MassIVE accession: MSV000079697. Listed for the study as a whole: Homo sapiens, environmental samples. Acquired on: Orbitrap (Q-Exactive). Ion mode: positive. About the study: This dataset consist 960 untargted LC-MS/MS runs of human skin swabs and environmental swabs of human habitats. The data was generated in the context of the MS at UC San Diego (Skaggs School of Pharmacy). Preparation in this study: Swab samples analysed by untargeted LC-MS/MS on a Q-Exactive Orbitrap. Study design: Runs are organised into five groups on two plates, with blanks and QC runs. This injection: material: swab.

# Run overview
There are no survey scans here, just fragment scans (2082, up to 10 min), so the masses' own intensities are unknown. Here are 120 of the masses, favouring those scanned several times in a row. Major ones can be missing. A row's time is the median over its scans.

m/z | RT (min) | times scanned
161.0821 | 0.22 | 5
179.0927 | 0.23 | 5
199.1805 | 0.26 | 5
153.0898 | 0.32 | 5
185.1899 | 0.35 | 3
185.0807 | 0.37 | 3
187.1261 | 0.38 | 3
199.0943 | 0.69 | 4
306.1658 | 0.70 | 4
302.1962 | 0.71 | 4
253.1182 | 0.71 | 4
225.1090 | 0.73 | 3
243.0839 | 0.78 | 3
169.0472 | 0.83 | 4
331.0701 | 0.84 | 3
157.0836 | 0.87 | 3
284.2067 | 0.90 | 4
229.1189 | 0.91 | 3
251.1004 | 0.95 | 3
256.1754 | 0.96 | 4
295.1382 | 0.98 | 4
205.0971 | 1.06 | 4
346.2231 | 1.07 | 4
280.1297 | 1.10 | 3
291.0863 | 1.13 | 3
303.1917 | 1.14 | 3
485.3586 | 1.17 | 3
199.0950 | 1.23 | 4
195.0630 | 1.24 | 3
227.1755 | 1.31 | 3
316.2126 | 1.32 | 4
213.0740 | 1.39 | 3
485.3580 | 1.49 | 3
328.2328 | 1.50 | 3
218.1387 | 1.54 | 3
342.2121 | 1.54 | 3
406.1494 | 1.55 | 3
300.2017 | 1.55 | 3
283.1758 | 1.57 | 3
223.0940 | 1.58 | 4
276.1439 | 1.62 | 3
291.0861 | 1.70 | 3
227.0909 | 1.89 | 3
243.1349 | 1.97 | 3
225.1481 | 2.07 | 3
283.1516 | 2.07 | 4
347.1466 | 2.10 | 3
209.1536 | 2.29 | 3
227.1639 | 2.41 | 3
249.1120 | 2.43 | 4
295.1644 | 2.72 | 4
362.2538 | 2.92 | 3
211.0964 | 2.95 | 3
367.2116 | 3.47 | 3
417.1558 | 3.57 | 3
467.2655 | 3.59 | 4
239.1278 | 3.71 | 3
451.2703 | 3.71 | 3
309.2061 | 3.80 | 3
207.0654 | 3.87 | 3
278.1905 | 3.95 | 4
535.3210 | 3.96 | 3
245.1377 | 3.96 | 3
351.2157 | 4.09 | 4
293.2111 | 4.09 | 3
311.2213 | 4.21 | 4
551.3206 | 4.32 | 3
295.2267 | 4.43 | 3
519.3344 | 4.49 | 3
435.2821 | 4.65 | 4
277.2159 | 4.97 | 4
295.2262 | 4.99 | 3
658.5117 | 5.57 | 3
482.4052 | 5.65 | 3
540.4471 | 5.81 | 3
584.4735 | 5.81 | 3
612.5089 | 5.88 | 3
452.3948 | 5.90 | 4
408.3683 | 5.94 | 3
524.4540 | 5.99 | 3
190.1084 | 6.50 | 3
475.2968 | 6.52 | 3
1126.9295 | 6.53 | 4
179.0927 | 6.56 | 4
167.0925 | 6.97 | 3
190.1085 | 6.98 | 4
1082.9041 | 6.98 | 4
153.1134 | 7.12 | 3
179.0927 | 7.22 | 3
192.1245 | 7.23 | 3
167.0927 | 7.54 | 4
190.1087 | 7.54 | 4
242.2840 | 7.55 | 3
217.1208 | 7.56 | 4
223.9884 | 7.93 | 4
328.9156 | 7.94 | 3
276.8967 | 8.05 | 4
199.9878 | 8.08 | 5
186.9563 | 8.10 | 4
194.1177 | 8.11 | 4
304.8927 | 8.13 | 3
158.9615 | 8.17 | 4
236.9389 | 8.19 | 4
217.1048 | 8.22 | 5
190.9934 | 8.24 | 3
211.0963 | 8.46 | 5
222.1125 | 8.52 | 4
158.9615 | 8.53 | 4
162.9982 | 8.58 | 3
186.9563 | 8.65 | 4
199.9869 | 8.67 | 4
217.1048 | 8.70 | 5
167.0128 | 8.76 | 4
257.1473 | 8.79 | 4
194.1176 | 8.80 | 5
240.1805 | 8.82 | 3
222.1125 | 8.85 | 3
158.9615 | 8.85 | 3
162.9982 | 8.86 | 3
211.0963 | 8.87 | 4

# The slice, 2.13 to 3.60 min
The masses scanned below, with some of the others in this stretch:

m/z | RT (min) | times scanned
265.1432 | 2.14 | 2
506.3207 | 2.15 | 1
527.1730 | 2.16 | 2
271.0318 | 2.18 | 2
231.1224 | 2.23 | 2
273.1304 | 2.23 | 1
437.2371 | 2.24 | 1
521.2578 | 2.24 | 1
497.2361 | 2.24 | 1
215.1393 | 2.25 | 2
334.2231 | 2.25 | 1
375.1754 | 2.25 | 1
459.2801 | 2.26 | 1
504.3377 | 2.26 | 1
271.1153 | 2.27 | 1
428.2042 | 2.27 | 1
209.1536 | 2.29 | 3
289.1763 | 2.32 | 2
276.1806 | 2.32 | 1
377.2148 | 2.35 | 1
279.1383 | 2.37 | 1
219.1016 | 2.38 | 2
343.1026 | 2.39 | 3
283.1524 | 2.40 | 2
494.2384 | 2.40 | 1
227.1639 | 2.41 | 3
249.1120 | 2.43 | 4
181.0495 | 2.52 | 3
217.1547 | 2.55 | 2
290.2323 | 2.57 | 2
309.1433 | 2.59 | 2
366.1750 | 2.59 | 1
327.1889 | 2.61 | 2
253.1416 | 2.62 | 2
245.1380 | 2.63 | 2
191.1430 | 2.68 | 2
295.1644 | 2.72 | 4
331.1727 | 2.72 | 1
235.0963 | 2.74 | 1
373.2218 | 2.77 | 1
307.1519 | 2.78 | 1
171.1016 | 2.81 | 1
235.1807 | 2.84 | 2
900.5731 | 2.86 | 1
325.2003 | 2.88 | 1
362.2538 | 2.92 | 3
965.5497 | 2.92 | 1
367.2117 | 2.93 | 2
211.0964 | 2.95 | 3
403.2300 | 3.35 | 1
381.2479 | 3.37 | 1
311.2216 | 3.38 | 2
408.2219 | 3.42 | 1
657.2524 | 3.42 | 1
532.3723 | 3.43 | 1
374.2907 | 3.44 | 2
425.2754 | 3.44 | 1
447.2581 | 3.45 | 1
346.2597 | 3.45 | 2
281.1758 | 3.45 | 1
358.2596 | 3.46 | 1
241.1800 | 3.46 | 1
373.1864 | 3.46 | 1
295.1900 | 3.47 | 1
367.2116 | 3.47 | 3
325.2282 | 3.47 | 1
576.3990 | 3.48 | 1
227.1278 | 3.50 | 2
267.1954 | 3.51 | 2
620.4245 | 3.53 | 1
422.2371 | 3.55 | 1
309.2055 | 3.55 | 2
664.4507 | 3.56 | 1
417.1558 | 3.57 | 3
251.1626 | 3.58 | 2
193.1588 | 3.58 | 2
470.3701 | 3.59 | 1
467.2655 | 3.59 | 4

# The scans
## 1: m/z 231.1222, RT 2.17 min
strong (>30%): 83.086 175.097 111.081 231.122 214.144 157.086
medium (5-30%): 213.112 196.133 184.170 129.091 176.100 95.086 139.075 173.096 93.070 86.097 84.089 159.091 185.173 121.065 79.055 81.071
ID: The ion is C11H19O5+. This scan alone may not settle the call.
Peaks: m/z 231.122 C11H19O5+ precursor; m/z 213.112 C11H17O4+; m/z 175.097 C8H15O4+; m/z 157.086 C8H13O3+; m/z 139.075 C8H11O2+; m/z 129.091 C7H13O2+; m/z 121.065 C8H9O+; m/z 111.081 C7H11O+; m/z 95.086 C7H11+; m/z 93.070 C7H9+; m/z 83.086 C6H11+; m/z 81.071 C6H9+; m/z 79.055 C6H7+
Structure candidates for C11H18O5 [M+H]+, most likely first: 8-(oxiran-2-ylmethoxy)-8-oxooctanoic acid, O=C(O)CCCCCCC(=O)OCC1CO1 (0.22); O=C1CCCCCCC(=O)OC(CO)CO1 (in silico) (0.03); other (0.75)

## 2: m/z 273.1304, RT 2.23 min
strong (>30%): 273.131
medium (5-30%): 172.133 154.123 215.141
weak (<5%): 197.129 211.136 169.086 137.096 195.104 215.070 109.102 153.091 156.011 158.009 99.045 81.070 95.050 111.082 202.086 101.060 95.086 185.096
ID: Fragments with one fitting formula: 154.123 C9H16NO+, 137.096 C9H13O+, 109.102 C8H13+, 101.060 C5H9O2+, 95.086 C7H11+, 95.050 C6H7O+, 81.070 C6H9+.

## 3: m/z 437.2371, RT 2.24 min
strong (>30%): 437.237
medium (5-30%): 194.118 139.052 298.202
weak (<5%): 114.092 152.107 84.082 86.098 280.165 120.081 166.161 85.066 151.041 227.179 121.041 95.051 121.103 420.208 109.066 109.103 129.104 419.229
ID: Fragments with one fitting formula: 152.107 C9H14NO+, 120.081 C8H10N+, 114.092 C6H12NO+. Possible markers: 120.081 (phenylalanine immonium).

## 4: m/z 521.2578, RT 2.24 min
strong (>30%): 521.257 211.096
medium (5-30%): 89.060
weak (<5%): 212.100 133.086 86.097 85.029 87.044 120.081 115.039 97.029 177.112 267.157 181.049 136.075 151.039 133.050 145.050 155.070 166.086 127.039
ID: Best ion formula, uncertain: C22H42NaO12+. Another ion of the same compound would help confirm this.
Peaks: m/z 521.257 C22H42NaO12+ precursor; m/z 211.096 C11H15O4+; m/z 133.086 C6H13O3+; m/z 89.060 C4H9O2+; m/z 85.029 C4H5O2+

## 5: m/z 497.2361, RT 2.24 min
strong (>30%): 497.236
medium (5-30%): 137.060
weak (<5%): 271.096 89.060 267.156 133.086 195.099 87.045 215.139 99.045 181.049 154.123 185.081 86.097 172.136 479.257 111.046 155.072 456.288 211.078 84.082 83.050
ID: Fragments with one fitting formula: 154.123 C9H16NO+, 133.086 C6H13O3+, 99.045 C5H7O2+, 89.060 C4H9O2+, 86.097 C5H12N+. Possible markers: 133.086 (polyethylene glycol unit), 89.060 (polyethylene glycol unit).

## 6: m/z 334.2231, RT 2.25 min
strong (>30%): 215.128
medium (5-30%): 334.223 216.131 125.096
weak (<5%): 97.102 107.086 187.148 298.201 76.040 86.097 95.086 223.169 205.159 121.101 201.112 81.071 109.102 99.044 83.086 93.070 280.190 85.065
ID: Best ion formula, uncertain: C16H32NO6+. This scan alone may not settle the call.
Peaks: m/z 334.223 C16H32NO6+ precursor; m/z 215.128 C11H19O4+; m/z 125.096 C8H13O+; m/z 97.102 C7H13+

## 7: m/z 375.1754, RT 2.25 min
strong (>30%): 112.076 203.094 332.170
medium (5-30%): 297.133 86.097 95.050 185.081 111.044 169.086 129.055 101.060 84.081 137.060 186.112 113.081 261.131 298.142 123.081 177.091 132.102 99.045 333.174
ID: Losses from the precursor: HNCO to 332.170. Fragments with one fitting formula: 132.102 C6H14NO2+, 129.055 C6H9O3+, 123.081 C8H11O+, 112.076 C6H10NO+, 111.044 C6H7O2+, 101.060 C5H9O2+, 99.045 C5H7O2+, 95.050 C6H7O+, 86.097 C5H12N+, 84.081 C5H10N+. Possible markers: 86.097 (leucine or isoleucine immonium). Tentative formulas, best first: C16H27N2O8+ 0.17.

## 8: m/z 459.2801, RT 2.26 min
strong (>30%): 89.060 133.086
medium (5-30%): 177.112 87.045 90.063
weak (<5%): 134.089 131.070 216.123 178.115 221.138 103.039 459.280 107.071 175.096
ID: C20H42O11, [M+H]+: decaethylene glycol or an isomer (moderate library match). OCCOCCOCCOCCOCCOCCOCCOCCOCCOCCO. Class: Organooxygen compounds.
Peaks: m/z 459.280 C20H43O11+ precursor; m/z 221.138 C10H21O5+; m/z 177.112 C8H17O4+; m/z 175.096 C8H15O4+; m/z 133.086 C6H13O3+; m/z 131.070 C6H11O3+; m/z 107.071 C4H11O3+; m/z 89.060 C4H9O2+; m/z 87.045 C4H7O2+

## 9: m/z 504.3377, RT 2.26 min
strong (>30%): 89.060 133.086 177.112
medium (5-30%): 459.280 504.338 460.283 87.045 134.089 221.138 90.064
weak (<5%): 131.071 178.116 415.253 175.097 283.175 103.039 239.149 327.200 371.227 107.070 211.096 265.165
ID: Tentatively CCOCCOCCOCCOCCOCCOCCOCCOCCOCCOCCO (C22H46O11, [M+NH4]+).
Peaks: m/z 504.338 C22H50NO11+ precursor; m/z 459.280 C20H43O11+; m/z 221.138 C10H21O5+; m/z 177.112 C8H17O4+; m/z 133.086 C6H13O3+; m/z 89.060 C4H9O2+; m/z 87.045 C4H7O2+
Structure candidates for C22H46O11 [M+NH4]+, most likely first: CCOCCOCCOCCOCCOCCOCCOCCOCCOCCOCCO (0.64); OCCOCCOCCOCCOCCCCOCCOCCOCCOCCOCCO (0.03); other (0.33)

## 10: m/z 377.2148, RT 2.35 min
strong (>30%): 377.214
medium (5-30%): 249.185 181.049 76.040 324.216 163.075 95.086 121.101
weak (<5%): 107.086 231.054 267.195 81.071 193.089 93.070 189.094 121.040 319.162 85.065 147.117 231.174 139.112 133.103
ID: C16H34NaO8+; most likely C16H34O8 as [M+Na]+. No structure assigned. Another ion of the same compound would help confirm this.
Peaks: m/z 377.214 C16H34NaO8+ precursor; m/z 163.075 C10H11O2+; m/z 147.117 C11H15+; m/z 139.112 C9H15O+; m/z 121.101 C9H13+; m/z 107.086 C8H11+; m/z 95.086 C7H11+; m/z 93.070 C7H9+; m/z 85.065 C5H9O+; m/z 81.071 C6H9+

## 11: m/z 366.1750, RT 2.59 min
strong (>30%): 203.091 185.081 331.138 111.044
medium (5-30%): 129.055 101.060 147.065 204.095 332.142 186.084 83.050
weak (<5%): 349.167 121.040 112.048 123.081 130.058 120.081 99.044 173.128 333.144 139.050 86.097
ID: C15H28NO9+; most likely C15H24O9 as [M+NH4]+. No structure assigned.
Peaks: m/z 331.138 C15H23O8+; m/z 203.091 C9H15O5+; m/z 185.081 C9H13O4+; m/z 147.065 C6H11O4+; m/z 129.055 C6H9O3+; m/z 111.044 C6H7O2+; m/z 101.060 C5H9O2+; m/z 83.050 C5H7O+
Structure candidates for C15H24O9 [M+NH4]+, most likely first: O=C(O)CCCCC(=O)OCC(CO)OC(=O)CCCCC(=O)O (0.30); O=C(O)CCCCC(=O)OCC(O)COC(=O)CCCCC(=O)O (in silico) (0.10); other (0.60)

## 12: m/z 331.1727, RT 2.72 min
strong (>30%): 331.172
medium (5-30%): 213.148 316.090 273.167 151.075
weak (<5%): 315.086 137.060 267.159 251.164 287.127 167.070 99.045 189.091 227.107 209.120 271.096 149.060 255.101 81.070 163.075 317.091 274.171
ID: Fragments with one fitting formula: 99.045 C5H7O2+, 81.070 C6H9+.

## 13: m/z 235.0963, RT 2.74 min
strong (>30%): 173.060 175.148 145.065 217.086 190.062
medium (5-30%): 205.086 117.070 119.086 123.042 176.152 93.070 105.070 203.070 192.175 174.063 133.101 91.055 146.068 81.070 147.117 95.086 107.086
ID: C13H15O4+; most likely C13H14O4 as [M+H]+. No structure assigned.
Peaks: m/z 217.086 C13H13O3+; m/z 205.086 C12H13O3+; m/z 203.070 C12H11O3+; m/z 190.062 C11H10O3+•; m/z 173.060 C11H9O2+; m/z 147.117 C11H15+; m/z 145.065 C10H9O+; m/z 133.101 C10H13+; m/z 119.086 C9H11+; m/z 117.070 C9H9+; m/z 107.086 C8H11+; m/z 105.070 C8H9+; m/z 95.086 C7H11+; m/z 93.070 C7H9+; m/z 91.055 C7H7+; m/z 81.070 C6H9+

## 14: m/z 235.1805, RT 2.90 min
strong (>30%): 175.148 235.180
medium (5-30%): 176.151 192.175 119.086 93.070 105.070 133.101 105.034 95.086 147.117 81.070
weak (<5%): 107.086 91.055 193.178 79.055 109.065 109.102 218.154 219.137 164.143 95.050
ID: C14H23N2O+; most likely C14H22N2O as [M+H]+. No structure assigned.
Peaks: m/z 235.180 C14H23N2O+ precursor; m/z 192.175 C13H22N+; m/z 175.148 C13H19+; m/z 147.117 C11H15+; m/z 133.101 C10H13+; m/z 119.086 C9H11+; m/z 105.070 C8H9+; m/z 105.034 C7H5O+; m/z 95.086 C7H11+; m/z 93.070 C7H9+; m/z 81.070 C6H9+

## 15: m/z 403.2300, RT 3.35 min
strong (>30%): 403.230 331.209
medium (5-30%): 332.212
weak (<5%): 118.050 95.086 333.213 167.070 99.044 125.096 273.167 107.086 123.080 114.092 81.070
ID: C18H36NaO8+; most likely C18H36O8 as [M+Na]+. No structure assigned. Class: Carboxylic acids and derivatives.
Peaks: m/z 403.230 C18H36NaO8+ precursor; m/z 331.209 C15H32NaO6+

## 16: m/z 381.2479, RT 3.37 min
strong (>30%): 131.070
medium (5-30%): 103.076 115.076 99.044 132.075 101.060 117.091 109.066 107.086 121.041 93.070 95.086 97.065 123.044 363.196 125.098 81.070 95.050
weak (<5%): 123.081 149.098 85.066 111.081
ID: Appears at about the same time as scan 15, and the two masses fit one molecule, C18H36O8, as [M+Na]+ there and [M+H]+ here. The ion is then C18H37O8+.
Peaks: m/z 131.070 C6H11O3+; m/z 123.081 C8H11O+; m/z 123.044 C7H7O2+; m/z 117.091 C6H13O2+; m/z 115.076 C6H11O2+; m/z 111.081 C7H11O+; m/z 107.086 C8H11+; m/z 103.076 C5H11O2+; m/z 101.060 C5H9O2+; m/z 99.044 C5H7O2+; m/z 97.065 C6H9O+; m/z 95.086 C7H11+; m/z 95.050 C6H7O+; m/z 93.070 C7H9+; m/z 81.070 C6H9+

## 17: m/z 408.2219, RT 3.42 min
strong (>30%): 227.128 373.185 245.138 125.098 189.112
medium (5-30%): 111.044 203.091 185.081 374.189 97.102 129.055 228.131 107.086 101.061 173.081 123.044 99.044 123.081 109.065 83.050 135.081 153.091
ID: Best ion formula, uncertain: C18H34NO9+.
Peaks: m/z 373.185 C18H29O8+; m/z 245.138 C12H21O5+; m/z 227.128 C12H19O4+; m/z 203.091 C9H15O5+; m/z 189.112 C9H17O4+; m/z 185.081 C9H13O4+; m/z 173.081 C8H13O4+; m/z 153.091 C9H13O2+; m/z 135.081 C9H11O+; m/z 129.055 C6H9O3+; m/z 123.081 C8H11O+; m/z 123.044 C7H7O2+; m/z 111.044 C6H7O2+; m/z 109.065 C7H9O+; m/z 107.086 C8H11+; m/z 99.044 C5H7O2+; m/z 97.102 C7H13+; m/z 83.050 C5H7O+

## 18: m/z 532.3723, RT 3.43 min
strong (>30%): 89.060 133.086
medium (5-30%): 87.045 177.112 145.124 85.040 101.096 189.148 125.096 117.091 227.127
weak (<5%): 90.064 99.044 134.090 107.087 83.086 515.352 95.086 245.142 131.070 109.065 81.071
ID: Fragments with one fitting formula: 133.086 C6H13O3+, 125.096 C8H13O+, 117.091 C6H13O2+, 101.096 C6H13O+, 89.060 C4H9O2+, 87.045 C4H7O2+, 85.040 C3H5N2O+. Possible markers: 133.086 (polyethylene glycol unit), 89.060 (polyethylene glycol unit).

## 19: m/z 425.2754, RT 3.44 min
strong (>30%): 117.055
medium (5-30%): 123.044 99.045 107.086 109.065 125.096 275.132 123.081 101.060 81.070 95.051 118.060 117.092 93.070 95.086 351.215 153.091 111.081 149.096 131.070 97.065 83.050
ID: Best ion formula, uncertain: C20H41O9+. Another ion of the same compound would help confirm this.
Peaks: m/z 153.091 C9H13O2+; m/z 149.096 C10H13O+; m/z 131.070 C6H11O3+; m/z 125.096 C8H13O+; m/z 123.081 C8H11O+; m/z 123.044 C7H7O2+; m/z 117.092 C6H13O2+; m/z 117.055 C5H9O3+; m/z 111.081 C7H11O+; m/z 109.065 C7H9O+; m/z 107.086 C8H11+; m/z 101.060 C5H9O2+; m/z 99.045 C5H7O2+; m/z 97.065 C6H9O+; m/z 95.086 C7H11+; m/z 93.070 C7H9+; m/z 83.050 C5H7O+; m/z 81.070 C6H9+

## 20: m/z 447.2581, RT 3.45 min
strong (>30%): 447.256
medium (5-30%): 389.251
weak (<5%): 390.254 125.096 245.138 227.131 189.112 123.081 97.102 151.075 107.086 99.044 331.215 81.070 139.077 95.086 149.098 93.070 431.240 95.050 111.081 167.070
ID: Fragments with one fitting formula: 125.096 C8H13O+, 123.081 C8H11O+, 111.081 C7H11O+, 107.086 C8H11+, 99.044 C5H7O2+, 97.102 C7H13+, 95.086 C7H11+, 95.050 C6H7O+, 93.070 C7H9+, 81.070 C6H9+.

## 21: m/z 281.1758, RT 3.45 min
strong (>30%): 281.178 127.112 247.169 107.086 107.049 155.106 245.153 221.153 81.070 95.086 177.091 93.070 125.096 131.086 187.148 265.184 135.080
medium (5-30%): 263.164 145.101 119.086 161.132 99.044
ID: Fragments with one fitting formula: 161.132 C12H17+, 145.101 C11H13+, 135.080 C9H11O+, 131.086 C10H11+, 127.112 C8H15O+, 125.096 C8H13O+, 119.086 C9H11+, 107.086 C8H11+, 107.049 C7H7O+, 99.044 C5H7O2+, 95.086 C7H11+, 93.070 C7H9+, 81.070 C6H9+.

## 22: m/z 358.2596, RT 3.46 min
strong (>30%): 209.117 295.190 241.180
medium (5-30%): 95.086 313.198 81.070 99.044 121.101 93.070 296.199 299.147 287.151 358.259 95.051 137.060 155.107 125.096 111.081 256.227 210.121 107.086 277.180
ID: Best ion formula, uncertain: C19H36NO5+.
Peaks: m/z 358.259 C19H36NO5+ precursor; m/z 296.199 C17H28O4+•; m/z 295.190 C17H27O4+; m/z 277.180 C17H25O3+; m/z 256.227 C15H30NO2+; m/z 241.180 C14H25O3+; m/z 155.107 C9H15O2+; m/z 137.060 C8H9O2+; m/z 125.096 C8H13O+; m/z 121.101 C9H13+; m/z 111.081 C7H11O+; m/z 107.086 C8H11+; m/z 99.044 C5H7O2+; m/z 95.086 C7H11+; m/z 93.070 C7H9+; m/z 81.070 C6H9+

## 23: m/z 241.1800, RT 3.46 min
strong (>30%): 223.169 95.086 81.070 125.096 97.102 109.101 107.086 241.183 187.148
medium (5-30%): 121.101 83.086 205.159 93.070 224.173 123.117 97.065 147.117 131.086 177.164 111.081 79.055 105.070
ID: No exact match. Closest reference: FA 18:2;O ([M+H]+ 297.2424), shifted by -56.0626 (-C4H8). Ion C14H25O3+, neutral C14H24O3. The link is tentative.
Peaks: m/z 241.183 C14H25O3+ precursor; m/z 223.169 C14H23O2+; m/z 205.159 C14H21O+; m/z 187.148 C14H19+; m/z 177.164 C13H21+; m/z 147.117 C11H15+; m/z 131.086 C10H11+; m/z 125.096 C8H13O+; m/z 123.117 C9H15+; m/z 121.101 C9H13+; m/z 111.081 C7H11O+; m/z 109.101 C8H13+; m/z 107.086 C8H11+; m/z 105.070 C8H9+; m/z 97.102 C7H13+; m/z 97.065 C6H9O+; m/z 95.086 C7H11+; m/z 93.070 C7H9+; m/z 83.086 C6H11+; m/z 81.070 C6H9+; m/z 79.055 C6H7+

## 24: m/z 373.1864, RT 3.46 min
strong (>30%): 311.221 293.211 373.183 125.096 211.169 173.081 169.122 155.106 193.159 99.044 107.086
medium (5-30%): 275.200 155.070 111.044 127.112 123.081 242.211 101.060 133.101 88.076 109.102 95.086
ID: Fragments with one fitting formula: 155.106 C9H15O2+, 155.070 C8H11O3+, 133.101 C10H13+, 127.112 C8H15O+, 125.096 C8H13O+, 123.081 C8H11O+, 111.044 C6H7O2+, 109.102 C8H13+, 107.086 C8H11+, 101.060 C5H9O2+, 99.044 C5H7O2+, 95.086 C7H11+, 88.076 C4H10NO+.

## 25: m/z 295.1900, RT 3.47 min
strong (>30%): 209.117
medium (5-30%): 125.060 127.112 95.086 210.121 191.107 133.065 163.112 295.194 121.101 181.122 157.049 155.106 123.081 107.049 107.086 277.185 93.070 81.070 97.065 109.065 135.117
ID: C17H27O4+; most likely C17H26O4 as [M+H]+. No structure assigned.
Peaks: m/z 295.194 C17H27O4+ precursor; m/z 209.117 C12H17O3+; m/z 191.107 C12H15O2+; m/z 181.122 C11H17O2+; m/z 163.112 C11H15O+; m/z 157.049 C7H9O4+; m/z 155.106 C9H15O2+; m/z 135.117 C10H15+; m/z 133.065 C9H9O+; m/z 127.112 C8H15O+; m/z 125.060 C7H9O2+; m/z 123.081 C8H11O+; m/z 121.101 C9H13+; m/z 109.065 C7H9O+; m/z 107.086 C8H11+; m/z 107.049 C7H7O+; m/z 97.065 C6H9O+; m/z 95.086 C7H11+; m/z 93.070 C7H9+; m/z 81.070 C6H9+

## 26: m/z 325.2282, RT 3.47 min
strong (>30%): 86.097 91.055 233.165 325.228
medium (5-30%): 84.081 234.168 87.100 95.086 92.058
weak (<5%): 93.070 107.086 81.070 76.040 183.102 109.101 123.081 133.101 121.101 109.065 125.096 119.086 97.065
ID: [M]+ of C21H29N2O, probably Denatonium, CC[N+](CC)(CC(=O)Nc1c(C)cccc1C)Cc1ccccc1.
Peaks: m/z 325.228 C21H29N2O+ precursor; m/z 233.165 C14H21N2O+; m/z 107.086 C8H11+; m/z 95.086 C7H11+; m/z 93.070 C7H9+; m/z 91.055 C7H7+ benzyl/tropylium; m/z 86.097 C5H12N+; m/z 84.081 C5H10N+; m/z 81.070 C6H9+
Structure candidates for C21H29N2O [M]+, most likely first: Denatonium, CC[N+](CC)(CC(=O)Nc1c(C)cccc1C)Cc1ccccc1 (0.82); other (0.18)

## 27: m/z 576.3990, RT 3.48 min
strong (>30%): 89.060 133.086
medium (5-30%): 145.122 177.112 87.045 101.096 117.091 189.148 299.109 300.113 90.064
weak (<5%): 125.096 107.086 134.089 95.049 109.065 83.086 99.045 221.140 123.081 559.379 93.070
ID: Fragments with one fitting formula: 145.122 C8H17O2+, 133.086 C6H13O3+, 117.091 C6H13O2+, 101.096 C6H13O+, 89.060 C4H9O2+, 87.045 C4H7O2+. Possible markers: 133.086 (polyethylene glycol unit), 89.060 (polyethylene glycol unit).

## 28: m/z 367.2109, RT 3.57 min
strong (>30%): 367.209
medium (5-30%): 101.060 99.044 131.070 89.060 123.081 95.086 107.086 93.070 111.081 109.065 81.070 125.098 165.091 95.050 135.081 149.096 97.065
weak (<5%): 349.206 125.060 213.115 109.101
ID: Tentative formulas, best first: C20H31O6+ 0.64. Under C20H31O6+: assigned ions: 165.091 C10H13O2+, 149.096 C10H13O+, 135.081 C9H11O+, 131.070 C6H11O3+, 125.060 C7H9O2+, 123.081 C8H11O+, 111.081 C7H11O+, 109.101 C8H13+, 109.065 C7H9O+, 107.086 C8H11+, 101.060 C5H9O2+, 99.044 C5H7O2+, 97.065 C6H9O+, 95.086 C7H11+, 95.050 C6H7O+, 93.070 C7H9+, 89.060 C4H9O2+, 81.070 C6H9+. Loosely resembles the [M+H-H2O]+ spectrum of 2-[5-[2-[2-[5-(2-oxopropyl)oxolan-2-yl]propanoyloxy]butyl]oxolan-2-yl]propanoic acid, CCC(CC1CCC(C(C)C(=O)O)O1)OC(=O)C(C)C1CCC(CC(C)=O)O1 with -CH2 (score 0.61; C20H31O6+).

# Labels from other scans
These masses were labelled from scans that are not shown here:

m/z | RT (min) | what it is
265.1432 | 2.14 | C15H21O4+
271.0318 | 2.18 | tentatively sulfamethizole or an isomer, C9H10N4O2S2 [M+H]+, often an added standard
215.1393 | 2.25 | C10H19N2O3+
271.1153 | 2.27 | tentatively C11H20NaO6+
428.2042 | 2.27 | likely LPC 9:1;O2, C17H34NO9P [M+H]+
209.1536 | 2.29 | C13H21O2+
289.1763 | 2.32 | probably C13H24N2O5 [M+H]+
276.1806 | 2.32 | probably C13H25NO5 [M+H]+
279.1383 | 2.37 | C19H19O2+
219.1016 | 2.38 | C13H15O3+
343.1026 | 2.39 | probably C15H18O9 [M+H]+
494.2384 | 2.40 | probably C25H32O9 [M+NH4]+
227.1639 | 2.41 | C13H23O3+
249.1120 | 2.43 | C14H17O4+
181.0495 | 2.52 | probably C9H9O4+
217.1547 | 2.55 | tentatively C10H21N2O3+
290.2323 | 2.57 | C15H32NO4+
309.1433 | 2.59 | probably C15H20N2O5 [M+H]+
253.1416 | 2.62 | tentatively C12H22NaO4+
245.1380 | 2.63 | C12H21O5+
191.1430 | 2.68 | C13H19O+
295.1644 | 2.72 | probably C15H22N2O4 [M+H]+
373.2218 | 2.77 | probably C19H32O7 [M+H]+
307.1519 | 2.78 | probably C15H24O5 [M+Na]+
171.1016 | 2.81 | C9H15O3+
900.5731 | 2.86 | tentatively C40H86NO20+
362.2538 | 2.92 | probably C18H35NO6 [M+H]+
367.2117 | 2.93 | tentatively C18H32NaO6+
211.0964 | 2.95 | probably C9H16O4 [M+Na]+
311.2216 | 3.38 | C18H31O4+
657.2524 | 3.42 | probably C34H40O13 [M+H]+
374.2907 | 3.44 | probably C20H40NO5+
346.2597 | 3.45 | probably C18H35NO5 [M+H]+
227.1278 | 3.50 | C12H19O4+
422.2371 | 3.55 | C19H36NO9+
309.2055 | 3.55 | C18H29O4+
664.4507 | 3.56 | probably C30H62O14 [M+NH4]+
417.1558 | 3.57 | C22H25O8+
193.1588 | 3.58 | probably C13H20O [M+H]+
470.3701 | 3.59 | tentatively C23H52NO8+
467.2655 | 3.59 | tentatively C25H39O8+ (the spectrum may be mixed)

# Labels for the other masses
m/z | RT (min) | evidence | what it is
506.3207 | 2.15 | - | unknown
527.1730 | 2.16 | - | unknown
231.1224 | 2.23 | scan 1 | probably C11H19O5+
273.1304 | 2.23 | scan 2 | unknown
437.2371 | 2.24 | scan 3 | unknown
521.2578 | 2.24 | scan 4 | tentatively C22H42NaO12+
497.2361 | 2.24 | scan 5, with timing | probably [M+K]+ of the molecule that gives 459.2801 (tentatively decaethylene glycol or an isomer), usually a lab contaminant
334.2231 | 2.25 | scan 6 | tentatively C16H32NO6+
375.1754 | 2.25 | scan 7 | unknown
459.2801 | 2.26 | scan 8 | tentatively decaethylene glycol or an isomer, C20H42O11 [M+H]+, usually a lab contaminant
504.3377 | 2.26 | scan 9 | tentatively CCOCCOCCOCCOCCOCCOCCOCCOCCOCCOCCO, C22H46O11 [M+NH4]+, usually a lab contaminant
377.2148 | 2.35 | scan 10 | probably C16H34O8 [M+Na]+
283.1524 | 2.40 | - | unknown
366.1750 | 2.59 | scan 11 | probably C15H24O9 [M+NH4]+
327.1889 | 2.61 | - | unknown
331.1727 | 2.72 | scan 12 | unknown
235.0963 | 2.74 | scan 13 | probably C13H14O4 [M+H]+
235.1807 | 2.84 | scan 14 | probably C14H22N2O [M+H]+
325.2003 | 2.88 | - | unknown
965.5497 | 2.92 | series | probably a PEG-type polymer or detergent, in a series with steps of C2H4O
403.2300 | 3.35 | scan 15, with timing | probably [M+Na]+ of the molecule that gives 381.2479 (C18H36O8)
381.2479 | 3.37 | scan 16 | probably C18H36O8 [M+H]+
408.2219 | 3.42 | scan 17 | tentatively C18H34NO9+
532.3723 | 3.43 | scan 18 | unknown
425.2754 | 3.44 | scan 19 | tentatively C20H41O9+
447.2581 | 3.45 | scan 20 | unknown
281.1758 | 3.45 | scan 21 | unknown
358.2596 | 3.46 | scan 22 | tentatively C19H36NO5+
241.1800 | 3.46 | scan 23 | probably C14H24O3 [M+H]+
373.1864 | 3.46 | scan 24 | unknown
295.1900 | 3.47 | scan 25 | probably C17H26O4 [M+H]+
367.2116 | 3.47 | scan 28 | unknown
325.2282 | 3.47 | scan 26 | likely Denatonium, C21H29N2O [M]+, usually a lab contaminant
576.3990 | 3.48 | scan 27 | unknown
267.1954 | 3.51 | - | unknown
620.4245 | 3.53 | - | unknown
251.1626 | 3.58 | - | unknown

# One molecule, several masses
- At 2.26 min, 2 masses probably come from one molecule, tentatively decaethylene glycol or an isomer (C20H42O11), usually a lab contaminant: 459.2801 [M+H]+ and 497.2361 [M+K]+.
- At 3.37 min, 2 masses probably come from one molecule, C18H36O8: 381.2479 [M+H]+ and 403.2300 [M+Na]+.